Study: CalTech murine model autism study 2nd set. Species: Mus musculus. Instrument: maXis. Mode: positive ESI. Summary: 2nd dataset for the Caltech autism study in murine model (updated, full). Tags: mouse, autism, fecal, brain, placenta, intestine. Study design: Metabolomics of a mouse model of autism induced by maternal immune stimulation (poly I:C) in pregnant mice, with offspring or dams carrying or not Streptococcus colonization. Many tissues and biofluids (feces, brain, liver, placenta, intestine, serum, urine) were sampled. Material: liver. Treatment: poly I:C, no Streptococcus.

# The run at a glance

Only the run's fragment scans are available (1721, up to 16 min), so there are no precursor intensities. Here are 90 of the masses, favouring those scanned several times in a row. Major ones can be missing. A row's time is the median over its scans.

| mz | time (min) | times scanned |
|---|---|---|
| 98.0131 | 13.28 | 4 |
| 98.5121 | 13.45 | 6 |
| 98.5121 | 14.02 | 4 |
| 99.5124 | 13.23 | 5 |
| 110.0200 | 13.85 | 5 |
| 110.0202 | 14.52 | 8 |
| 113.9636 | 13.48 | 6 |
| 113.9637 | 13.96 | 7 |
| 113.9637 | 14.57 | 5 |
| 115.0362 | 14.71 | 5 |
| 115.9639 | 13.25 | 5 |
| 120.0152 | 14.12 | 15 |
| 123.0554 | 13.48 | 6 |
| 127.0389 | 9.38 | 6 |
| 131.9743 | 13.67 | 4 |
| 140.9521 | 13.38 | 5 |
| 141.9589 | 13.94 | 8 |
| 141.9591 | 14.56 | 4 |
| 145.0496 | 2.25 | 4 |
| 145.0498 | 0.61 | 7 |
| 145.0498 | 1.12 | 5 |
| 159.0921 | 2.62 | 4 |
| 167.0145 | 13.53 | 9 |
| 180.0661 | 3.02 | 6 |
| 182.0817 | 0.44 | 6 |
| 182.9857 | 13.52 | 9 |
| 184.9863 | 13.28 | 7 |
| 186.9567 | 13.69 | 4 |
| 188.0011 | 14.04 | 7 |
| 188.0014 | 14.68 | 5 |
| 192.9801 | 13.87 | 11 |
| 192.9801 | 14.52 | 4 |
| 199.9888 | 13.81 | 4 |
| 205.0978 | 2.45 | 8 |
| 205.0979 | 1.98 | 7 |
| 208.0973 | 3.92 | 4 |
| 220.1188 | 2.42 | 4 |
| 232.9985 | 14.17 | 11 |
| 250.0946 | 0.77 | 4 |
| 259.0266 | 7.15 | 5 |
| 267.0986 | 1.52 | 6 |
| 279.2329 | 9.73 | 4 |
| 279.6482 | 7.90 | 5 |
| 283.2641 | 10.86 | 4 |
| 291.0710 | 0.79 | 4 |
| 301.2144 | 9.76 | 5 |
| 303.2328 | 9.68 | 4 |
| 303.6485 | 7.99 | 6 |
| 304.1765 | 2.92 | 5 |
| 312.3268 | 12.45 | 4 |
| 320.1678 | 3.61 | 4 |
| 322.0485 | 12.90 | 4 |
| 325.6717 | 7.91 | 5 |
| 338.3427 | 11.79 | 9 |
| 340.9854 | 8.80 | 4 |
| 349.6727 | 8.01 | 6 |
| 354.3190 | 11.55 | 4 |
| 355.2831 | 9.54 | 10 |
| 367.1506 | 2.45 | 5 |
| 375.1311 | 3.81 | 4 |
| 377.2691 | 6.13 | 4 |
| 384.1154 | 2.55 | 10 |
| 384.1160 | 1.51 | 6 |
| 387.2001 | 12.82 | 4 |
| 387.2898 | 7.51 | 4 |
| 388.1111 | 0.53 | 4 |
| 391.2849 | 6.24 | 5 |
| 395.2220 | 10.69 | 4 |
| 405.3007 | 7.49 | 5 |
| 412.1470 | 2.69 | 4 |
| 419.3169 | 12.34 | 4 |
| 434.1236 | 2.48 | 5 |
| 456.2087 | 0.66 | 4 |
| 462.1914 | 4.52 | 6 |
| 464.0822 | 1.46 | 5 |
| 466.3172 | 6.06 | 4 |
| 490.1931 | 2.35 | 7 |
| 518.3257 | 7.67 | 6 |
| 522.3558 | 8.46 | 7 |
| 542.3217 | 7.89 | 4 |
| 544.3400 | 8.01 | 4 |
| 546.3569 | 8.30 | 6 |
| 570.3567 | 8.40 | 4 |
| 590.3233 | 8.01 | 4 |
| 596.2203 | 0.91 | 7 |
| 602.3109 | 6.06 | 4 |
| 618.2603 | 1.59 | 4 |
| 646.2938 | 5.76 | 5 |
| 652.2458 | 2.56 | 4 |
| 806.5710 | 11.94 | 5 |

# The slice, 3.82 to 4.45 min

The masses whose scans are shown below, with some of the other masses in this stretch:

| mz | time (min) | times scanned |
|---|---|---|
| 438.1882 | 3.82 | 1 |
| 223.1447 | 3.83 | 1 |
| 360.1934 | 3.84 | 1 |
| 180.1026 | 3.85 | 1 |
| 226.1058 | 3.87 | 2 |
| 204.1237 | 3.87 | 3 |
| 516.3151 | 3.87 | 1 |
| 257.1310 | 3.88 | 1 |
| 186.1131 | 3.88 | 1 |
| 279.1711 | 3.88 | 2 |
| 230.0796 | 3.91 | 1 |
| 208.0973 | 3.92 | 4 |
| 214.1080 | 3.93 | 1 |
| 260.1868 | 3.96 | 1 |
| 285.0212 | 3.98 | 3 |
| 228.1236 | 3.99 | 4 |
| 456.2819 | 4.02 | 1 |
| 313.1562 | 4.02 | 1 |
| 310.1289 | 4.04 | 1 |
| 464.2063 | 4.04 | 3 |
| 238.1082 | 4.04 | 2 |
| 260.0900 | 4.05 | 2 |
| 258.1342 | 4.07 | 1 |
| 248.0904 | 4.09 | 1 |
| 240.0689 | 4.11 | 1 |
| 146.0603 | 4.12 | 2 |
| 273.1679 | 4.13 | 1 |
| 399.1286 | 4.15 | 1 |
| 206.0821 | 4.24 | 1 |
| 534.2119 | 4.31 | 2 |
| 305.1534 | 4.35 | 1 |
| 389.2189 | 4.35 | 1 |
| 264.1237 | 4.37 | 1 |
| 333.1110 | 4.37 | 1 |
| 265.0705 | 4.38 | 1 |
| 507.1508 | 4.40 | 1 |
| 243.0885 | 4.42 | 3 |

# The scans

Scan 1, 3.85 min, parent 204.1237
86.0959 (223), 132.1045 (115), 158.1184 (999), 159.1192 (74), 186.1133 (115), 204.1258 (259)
Ion formula C9H18NO4+; adduct and structure open. Likely class: Carboxylic acids and derivatives. A better scan would help confirm this.
Annotated peaks:
86.0959 C5H12N+
158.1184 C8H16NO2+ loss of CH2O2
186.1133 C9H16NO3+ loss of H2O
204.1258 precursor

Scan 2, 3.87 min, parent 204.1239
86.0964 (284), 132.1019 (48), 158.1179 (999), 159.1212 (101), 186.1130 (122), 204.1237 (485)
Ion formula C9H18NO4+; adduct and structure open. Likely class: Carboxylic acids and derivatives.
Annotated peaks:
86.0964 C5H12N+
132.1019 C6H14NO2+ loss of C3H4O2
158.1179 C8H16NO2+ loss of CH2O2
186.1130 C9H16NO3+ loss of H2O
204.1237 precursor

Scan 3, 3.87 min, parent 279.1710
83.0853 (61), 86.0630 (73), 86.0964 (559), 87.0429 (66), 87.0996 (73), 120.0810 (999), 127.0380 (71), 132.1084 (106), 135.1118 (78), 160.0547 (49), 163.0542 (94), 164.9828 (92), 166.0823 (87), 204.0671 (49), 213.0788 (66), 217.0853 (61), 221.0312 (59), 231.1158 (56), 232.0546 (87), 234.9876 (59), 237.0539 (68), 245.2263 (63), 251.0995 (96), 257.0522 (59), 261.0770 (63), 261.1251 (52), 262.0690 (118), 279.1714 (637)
[M+H]+ of C15H22N2O3; a weak lead is H-Leu-Phe-OH, CC(C)CC(N)C(=O)NC(Cc1ccccc1)C(=O)O or something close to it. Likely class: Carboxylic acids and derivatives.
Structure candidates for C15H22N2O3 [M+H]+, most likely first:
H-Leu-Phe-OH, CC(C)CC(N)C(=O)NC(Cc1ccccc1)C(=O)O 15%
not listed 85%
Annotated peaks:
83.0853 C6H11+
86.0964 C5H12N+
120.0810 C8H10N+
127.0380 C6H7O3+
279.1714 precursor

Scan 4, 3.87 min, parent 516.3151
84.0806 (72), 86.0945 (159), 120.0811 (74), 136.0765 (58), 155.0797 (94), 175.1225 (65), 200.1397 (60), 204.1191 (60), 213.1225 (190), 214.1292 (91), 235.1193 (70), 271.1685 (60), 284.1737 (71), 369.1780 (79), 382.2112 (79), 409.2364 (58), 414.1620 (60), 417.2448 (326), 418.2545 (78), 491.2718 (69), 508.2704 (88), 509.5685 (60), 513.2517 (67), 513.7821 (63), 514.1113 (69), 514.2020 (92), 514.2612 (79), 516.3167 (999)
Low-mass fragments fit 120.0811 C8H10N+, 84.0806 C5H10N+. Often a marker: 120.0811 (phenylalanine immonium), 84.0806 (lysine or pipecolate immonium); isomers are possible.

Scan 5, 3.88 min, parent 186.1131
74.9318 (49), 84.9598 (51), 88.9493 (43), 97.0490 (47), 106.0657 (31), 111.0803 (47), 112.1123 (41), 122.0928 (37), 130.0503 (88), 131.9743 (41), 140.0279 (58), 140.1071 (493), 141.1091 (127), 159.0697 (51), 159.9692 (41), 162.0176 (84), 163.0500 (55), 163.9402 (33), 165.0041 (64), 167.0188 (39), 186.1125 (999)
C9H16NO3+; most likely C9H15NO3 as [M+H]+. No structure assigned.
Annotated peaks:
106.0657 C7H8N+
111.0803 C7H11O+ loss of C2H5NO2
112.1123 C7H14N+ loss of C2H2O3
130.0503 C5H8NO3+ loss of C4H8
140.1071 C8H14NO+ loss of CH2O2
186.1125 precursor

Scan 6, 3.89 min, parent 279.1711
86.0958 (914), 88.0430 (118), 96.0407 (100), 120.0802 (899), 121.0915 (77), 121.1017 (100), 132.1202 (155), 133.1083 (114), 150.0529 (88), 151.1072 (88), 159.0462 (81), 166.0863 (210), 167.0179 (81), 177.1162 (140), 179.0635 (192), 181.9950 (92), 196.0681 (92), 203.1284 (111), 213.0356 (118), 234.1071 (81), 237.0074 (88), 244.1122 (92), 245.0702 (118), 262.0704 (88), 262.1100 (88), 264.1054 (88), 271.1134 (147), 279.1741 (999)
Low-mass fragments fit 151.1072 C5H15N2O3+, 121.1017 C9H13+, 86.0958 C5H12N+. Often a marker: 86.0958 (leucine or isoleucine immonium); isomers are possible. Candidate ion formulas, none certain: C15H23N2O3+, score 0.36.

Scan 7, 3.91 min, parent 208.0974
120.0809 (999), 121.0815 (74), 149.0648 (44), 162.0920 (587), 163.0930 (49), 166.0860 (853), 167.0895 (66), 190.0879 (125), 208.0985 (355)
Putatively N-acetylphenylalanine (C11H13NO3, [M+H]+): CC(=O)NC(Cc1ccccc1)C(=O)O. (Organic acids and derivatives > Carboxylic acids and derivatives).
Annotated peaks:
120.0809 C8H10N+ phenylalanine immonium
162.0920 C10H12NO+ loss of CH2O2
166.0860 C9H12NO2+ loss of C2H2O
190.0879 C11H12NO2+ loss of H2O
208.0985 precursor

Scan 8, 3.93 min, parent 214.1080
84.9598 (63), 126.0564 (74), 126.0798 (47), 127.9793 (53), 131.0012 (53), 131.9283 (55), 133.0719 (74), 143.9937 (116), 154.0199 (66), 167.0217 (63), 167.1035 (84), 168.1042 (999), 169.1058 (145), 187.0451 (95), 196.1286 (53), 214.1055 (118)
Ion formula C10H16NO4+; adduct and structure open.

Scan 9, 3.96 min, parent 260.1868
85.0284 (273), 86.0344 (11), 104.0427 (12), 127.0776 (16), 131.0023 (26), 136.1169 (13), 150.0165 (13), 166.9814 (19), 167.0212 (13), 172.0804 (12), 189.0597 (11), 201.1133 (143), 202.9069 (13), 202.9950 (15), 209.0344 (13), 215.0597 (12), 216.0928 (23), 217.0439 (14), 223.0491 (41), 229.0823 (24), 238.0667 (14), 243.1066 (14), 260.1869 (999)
Ion formula C13H26NO4+; adduct and structure open. Likely class: Fatty Acyls.
Annotated peaks:
85.0284 C4H5O2+
201.1133 C10H17O4+ loss of C3H9N
260.1869 precursor

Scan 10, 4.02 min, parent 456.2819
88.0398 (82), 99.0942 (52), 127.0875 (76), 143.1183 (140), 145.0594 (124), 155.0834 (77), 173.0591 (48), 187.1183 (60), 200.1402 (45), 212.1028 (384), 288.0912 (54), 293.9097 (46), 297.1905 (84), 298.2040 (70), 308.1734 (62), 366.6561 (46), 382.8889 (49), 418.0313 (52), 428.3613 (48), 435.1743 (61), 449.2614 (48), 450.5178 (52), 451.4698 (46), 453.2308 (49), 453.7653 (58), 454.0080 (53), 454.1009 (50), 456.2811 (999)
Best ion formula, uncertain: C21H38N5O6+.
Annotated peaks:
88.0398 C3H6NO2+
127.0875 C6H11N2O+
143.1183 C7H15N2O+
173.0591 C11H9O2+
187.1183 C7H15N4O2+
200.1402 C9H18N3O2+
212.1028 C9H14N3O3+
308.1734 C14H22N5O3+
456.2811 precursor

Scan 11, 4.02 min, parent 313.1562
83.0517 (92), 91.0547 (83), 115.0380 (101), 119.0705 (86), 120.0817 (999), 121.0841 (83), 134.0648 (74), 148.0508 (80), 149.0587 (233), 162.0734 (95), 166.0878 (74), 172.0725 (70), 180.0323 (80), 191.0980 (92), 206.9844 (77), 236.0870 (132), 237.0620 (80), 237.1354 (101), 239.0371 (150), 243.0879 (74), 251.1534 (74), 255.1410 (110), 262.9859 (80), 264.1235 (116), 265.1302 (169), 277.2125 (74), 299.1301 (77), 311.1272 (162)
C18H21N2O3+; most likely C18H20N2O3 as [M+H]+. No structure assigned.
Structure candidates for C18H20N2O3 [M+H]+, most likely first:
Phe-Phe, NC(Cc1ccccc1)C(=O)NC(Cc1ccccc1)C(=O)O 35%
Cc1ccc(NC(=O)NC(Cc2ccccc2)C(=O)O)cc1C 8%
not listed 57%
Annotated peaks:
91.0547 C7H7+
115.0380 C5H7O3+
119.0705 C5H11O3+
120.0817 C8H10N+
149.0587 C9H9O2+
166.0878 C9H12NO2+
251.1534 C17H19N2+ loss of CH2O3

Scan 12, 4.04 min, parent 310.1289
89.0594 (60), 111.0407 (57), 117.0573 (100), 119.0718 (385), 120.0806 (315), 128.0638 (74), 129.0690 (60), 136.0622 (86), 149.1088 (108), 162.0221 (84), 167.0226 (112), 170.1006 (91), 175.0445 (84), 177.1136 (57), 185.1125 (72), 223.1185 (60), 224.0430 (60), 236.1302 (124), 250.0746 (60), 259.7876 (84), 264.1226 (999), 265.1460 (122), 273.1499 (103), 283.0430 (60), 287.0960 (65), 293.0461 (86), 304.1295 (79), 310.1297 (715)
Best ion formula, uncertain: C15H20NO6+.
Annotated peaks:
89.0594 C4H9O2+
117.0573 C8H7N+•
120.0806 C8H10N+
129.0690 C10H9+
167.0226 C7H5NO4+•
236.1302 C13H18NO3+ loss of C2H2O3
264.1226 C14H18NO4+ loss of CH2O2
310.1297 precursor

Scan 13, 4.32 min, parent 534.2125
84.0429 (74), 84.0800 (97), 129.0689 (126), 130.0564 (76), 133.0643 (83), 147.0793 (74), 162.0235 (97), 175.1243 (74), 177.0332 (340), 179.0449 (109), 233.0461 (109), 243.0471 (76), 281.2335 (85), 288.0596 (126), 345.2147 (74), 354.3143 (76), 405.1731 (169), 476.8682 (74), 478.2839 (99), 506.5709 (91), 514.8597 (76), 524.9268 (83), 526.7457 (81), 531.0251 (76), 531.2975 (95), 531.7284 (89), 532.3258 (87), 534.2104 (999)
Best ion formula, uncertain: C30H32NO8+. Another ion of the same compound would help confirm this.

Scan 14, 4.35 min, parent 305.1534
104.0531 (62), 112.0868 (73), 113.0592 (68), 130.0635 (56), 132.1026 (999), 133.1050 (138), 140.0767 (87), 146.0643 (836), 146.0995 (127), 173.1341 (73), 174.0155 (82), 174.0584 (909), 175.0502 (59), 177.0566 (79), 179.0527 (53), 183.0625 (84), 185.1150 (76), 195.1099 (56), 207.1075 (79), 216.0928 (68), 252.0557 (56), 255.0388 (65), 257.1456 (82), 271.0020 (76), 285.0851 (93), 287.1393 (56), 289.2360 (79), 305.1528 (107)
C13H25N2O4S+; most likely C13H24N2O4S as [M+H]+. No structure assigned. Likely class: Carboxylic acids and derivatives.
Structure candidates for C13H24N2O4S [M+H]+, most likely first:
N-acetyl-methionyl-leucine, CSCCC(NC(C)=O)C(=O)NC(CC(C)C)C(=O)O 15%
N-acetyl-methionyl-isoleucine, CCC(C)C(NC(=O)C(CCSC)NC(C)=O)C(=O)O 9%
not listed 76%
Annotated peaks:
104.0531 C4H10NS+
113.0592 C6H9O2+
132.1026 C6H14NO2+
146.0643 C6H12NOS+
146.0995 C7H16NS+
174.0584 C7H12NO2S+
179.0527 C10H11OS+
305.1528 precursor

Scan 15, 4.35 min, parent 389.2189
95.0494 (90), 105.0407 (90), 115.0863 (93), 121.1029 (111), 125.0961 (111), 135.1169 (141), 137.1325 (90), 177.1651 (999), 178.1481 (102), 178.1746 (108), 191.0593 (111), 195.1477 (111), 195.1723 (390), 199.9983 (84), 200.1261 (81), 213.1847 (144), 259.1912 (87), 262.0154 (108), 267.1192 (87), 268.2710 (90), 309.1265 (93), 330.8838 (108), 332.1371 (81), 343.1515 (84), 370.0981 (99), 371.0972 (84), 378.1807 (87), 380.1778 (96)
Ion formula C19H33O8+; adduct and structure open.
Annotated peaks:
95.0494 C6H7O+
125.0961 C8H13O+
135.1169 C10H15+
137.1325 C10H17+
177.1651 C13H21+
213.1847 C13H25O2+
259.1912 C14H27O4+

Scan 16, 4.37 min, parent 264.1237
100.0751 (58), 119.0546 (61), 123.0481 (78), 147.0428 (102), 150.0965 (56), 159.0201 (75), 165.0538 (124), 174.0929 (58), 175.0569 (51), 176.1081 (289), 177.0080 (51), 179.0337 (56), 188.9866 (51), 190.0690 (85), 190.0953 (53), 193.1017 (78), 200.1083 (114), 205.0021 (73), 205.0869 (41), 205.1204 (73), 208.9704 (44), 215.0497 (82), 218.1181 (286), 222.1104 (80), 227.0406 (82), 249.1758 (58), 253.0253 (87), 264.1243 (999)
C14H18NO4+; most likely C14H17NO4 as [M+H]+. No structure assigned.

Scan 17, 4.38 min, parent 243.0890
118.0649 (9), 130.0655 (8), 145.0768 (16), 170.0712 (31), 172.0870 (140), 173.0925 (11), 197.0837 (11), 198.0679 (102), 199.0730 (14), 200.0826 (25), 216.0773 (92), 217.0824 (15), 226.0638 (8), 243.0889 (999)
Putatively lumichrome (C12H10N4O2, [M+H]+): Cc1cc2nc3[nH]c(=O)[nH]c(=O)c3nc2cc1C. Class: Organoheterocyclic compounds / Pteridines and derivatives.
Annotated peaks:
118.0649 C8H8N+
130.0655 C9H8N+
145.0768 C9H9N2+ loss of C3H2N2O2
170.0712 C10H8N3+ loss of C2H3NO2
172.0870 C10H10N3+ loss of C2HNO2
197.0837 C11H9N4+ loss of CH2O2
198.0679 C11H8N3O+ loss of CH3NO
200.0826 C11H10N3O+ loss of HNCO
216.0773 C11H10N3O2+ loss of HCN
243.0889 precursor

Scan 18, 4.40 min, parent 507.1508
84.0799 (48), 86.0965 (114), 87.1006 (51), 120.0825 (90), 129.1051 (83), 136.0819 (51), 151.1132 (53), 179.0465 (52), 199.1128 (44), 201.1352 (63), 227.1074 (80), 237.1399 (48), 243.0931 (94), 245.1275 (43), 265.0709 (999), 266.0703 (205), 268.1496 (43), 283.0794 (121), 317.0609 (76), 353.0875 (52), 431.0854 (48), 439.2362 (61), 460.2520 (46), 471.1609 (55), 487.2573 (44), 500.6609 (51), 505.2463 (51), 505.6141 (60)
Appears at about the same time as scan 17, and together they fit one molecule, C12H10N4O2, as [M+H]+ there and [2M+Na]+ here. From this scan alone: Low-mass fragments fit 151.1132 C10H15O+, 86.0965 C5H12N+.

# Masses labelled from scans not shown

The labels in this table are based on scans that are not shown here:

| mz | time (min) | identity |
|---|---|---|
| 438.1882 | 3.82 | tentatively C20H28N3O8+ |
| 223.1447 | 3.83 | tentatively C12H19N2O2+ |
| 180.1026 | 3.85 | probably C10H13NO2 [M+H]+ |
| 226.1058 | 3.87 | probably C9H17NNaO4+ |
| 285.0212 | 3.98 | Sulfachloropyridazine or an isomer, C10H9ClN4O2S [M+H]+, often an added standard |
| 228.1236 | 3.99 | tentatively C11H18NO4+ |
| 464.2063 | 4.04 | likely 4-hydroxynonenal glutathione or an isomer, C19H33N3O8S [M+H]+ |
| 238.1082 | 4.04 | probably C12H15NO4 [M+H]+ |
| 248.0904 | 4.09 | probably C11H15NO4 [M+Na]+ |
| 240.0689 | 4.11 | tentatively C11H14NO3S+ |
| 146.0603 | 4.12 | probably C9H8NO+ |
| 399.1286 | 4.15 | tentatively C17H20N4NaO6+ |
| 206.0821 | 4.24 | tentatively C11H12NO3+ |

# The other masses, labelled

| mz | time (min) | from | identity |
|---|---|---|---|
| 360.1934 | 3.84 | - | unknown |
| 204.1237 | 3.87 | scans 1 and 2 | probably C9H18NO4+ |
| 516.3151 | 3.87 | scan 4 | unknown |
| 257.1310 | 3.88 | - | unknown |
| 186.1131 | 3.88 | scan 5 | probably C9H15NO3 [M+H]+ |
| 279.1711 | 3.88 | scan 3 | tentatively H-Leu-Phe-OH or an isomer, C15H22N2O3 [M+H]+ |
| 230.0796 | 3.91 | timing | probably [M+Na]+ of the molecule that gives 208.0973 (putatively N-acetylphenylalanine) |
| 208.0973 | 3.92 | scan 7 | putatively N-acetylphenylalanine, C11H13NO3 [M+H]+ |
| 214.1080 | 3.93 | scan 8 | probably C10H16NO4+ |
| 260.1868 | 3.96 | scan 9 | C13H26NO4+ |
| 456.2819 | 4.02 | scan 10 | tentatively C21H38N5O6+ |
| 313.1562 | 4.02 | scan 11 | probably C18H20N2O3 [M+H]+ |
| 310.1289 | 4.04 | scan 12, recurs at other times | tentatively C15H20NO6+ (perhaps background, or a peak's tail) |
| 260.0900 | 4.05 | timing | probably [M+Na]+ of the molecule that gives 238.1082 (C12H15NO4) |
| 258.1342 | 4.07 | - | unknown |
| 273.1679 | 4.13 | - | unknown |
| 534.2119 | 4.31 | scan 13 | tentatively C30H32NO8+ |
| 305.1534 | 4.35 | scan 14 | probably C13H24N2O4S [M+H]+ |
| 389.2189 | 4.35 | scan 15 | C19H33O8+ |
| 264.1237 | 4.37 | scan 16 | probably C14H17NO4 [M+H]+ |
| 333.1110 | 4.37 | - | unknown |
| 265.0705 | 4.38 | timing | probably [M+Na]+ of the molecule that gives 243.0885 (putatively lumichrome) |
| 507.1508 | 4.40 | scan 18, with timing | probably [2M+Na]+ of the molecule that gives 243.0885 (putatively lumichrome) |
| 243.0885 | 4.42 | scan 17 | putatively lumichrome, C12H10N4O2 [M+H]+ |

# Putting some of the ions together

- At 3.92 min, 2 masses probably come from one molecule, putatively N-acetylphenylalanine (C11H13NO3): 208.0973 [M+H]+ and 230.0796 [M+Na]+.
- At 4.04 min, 2 masses probably come from one molecule, C12H15NO4: 238.1082 [M+H]+ and 260.0900 [M+Na]+.
- At 4.42 min, 3 masses probably come from one molecule, putatively lumichrome (C12H10N4O2): 243.0885 [M+H]+, 265.0705 [M+Na]+ and 507.1508 [2M+Na]+.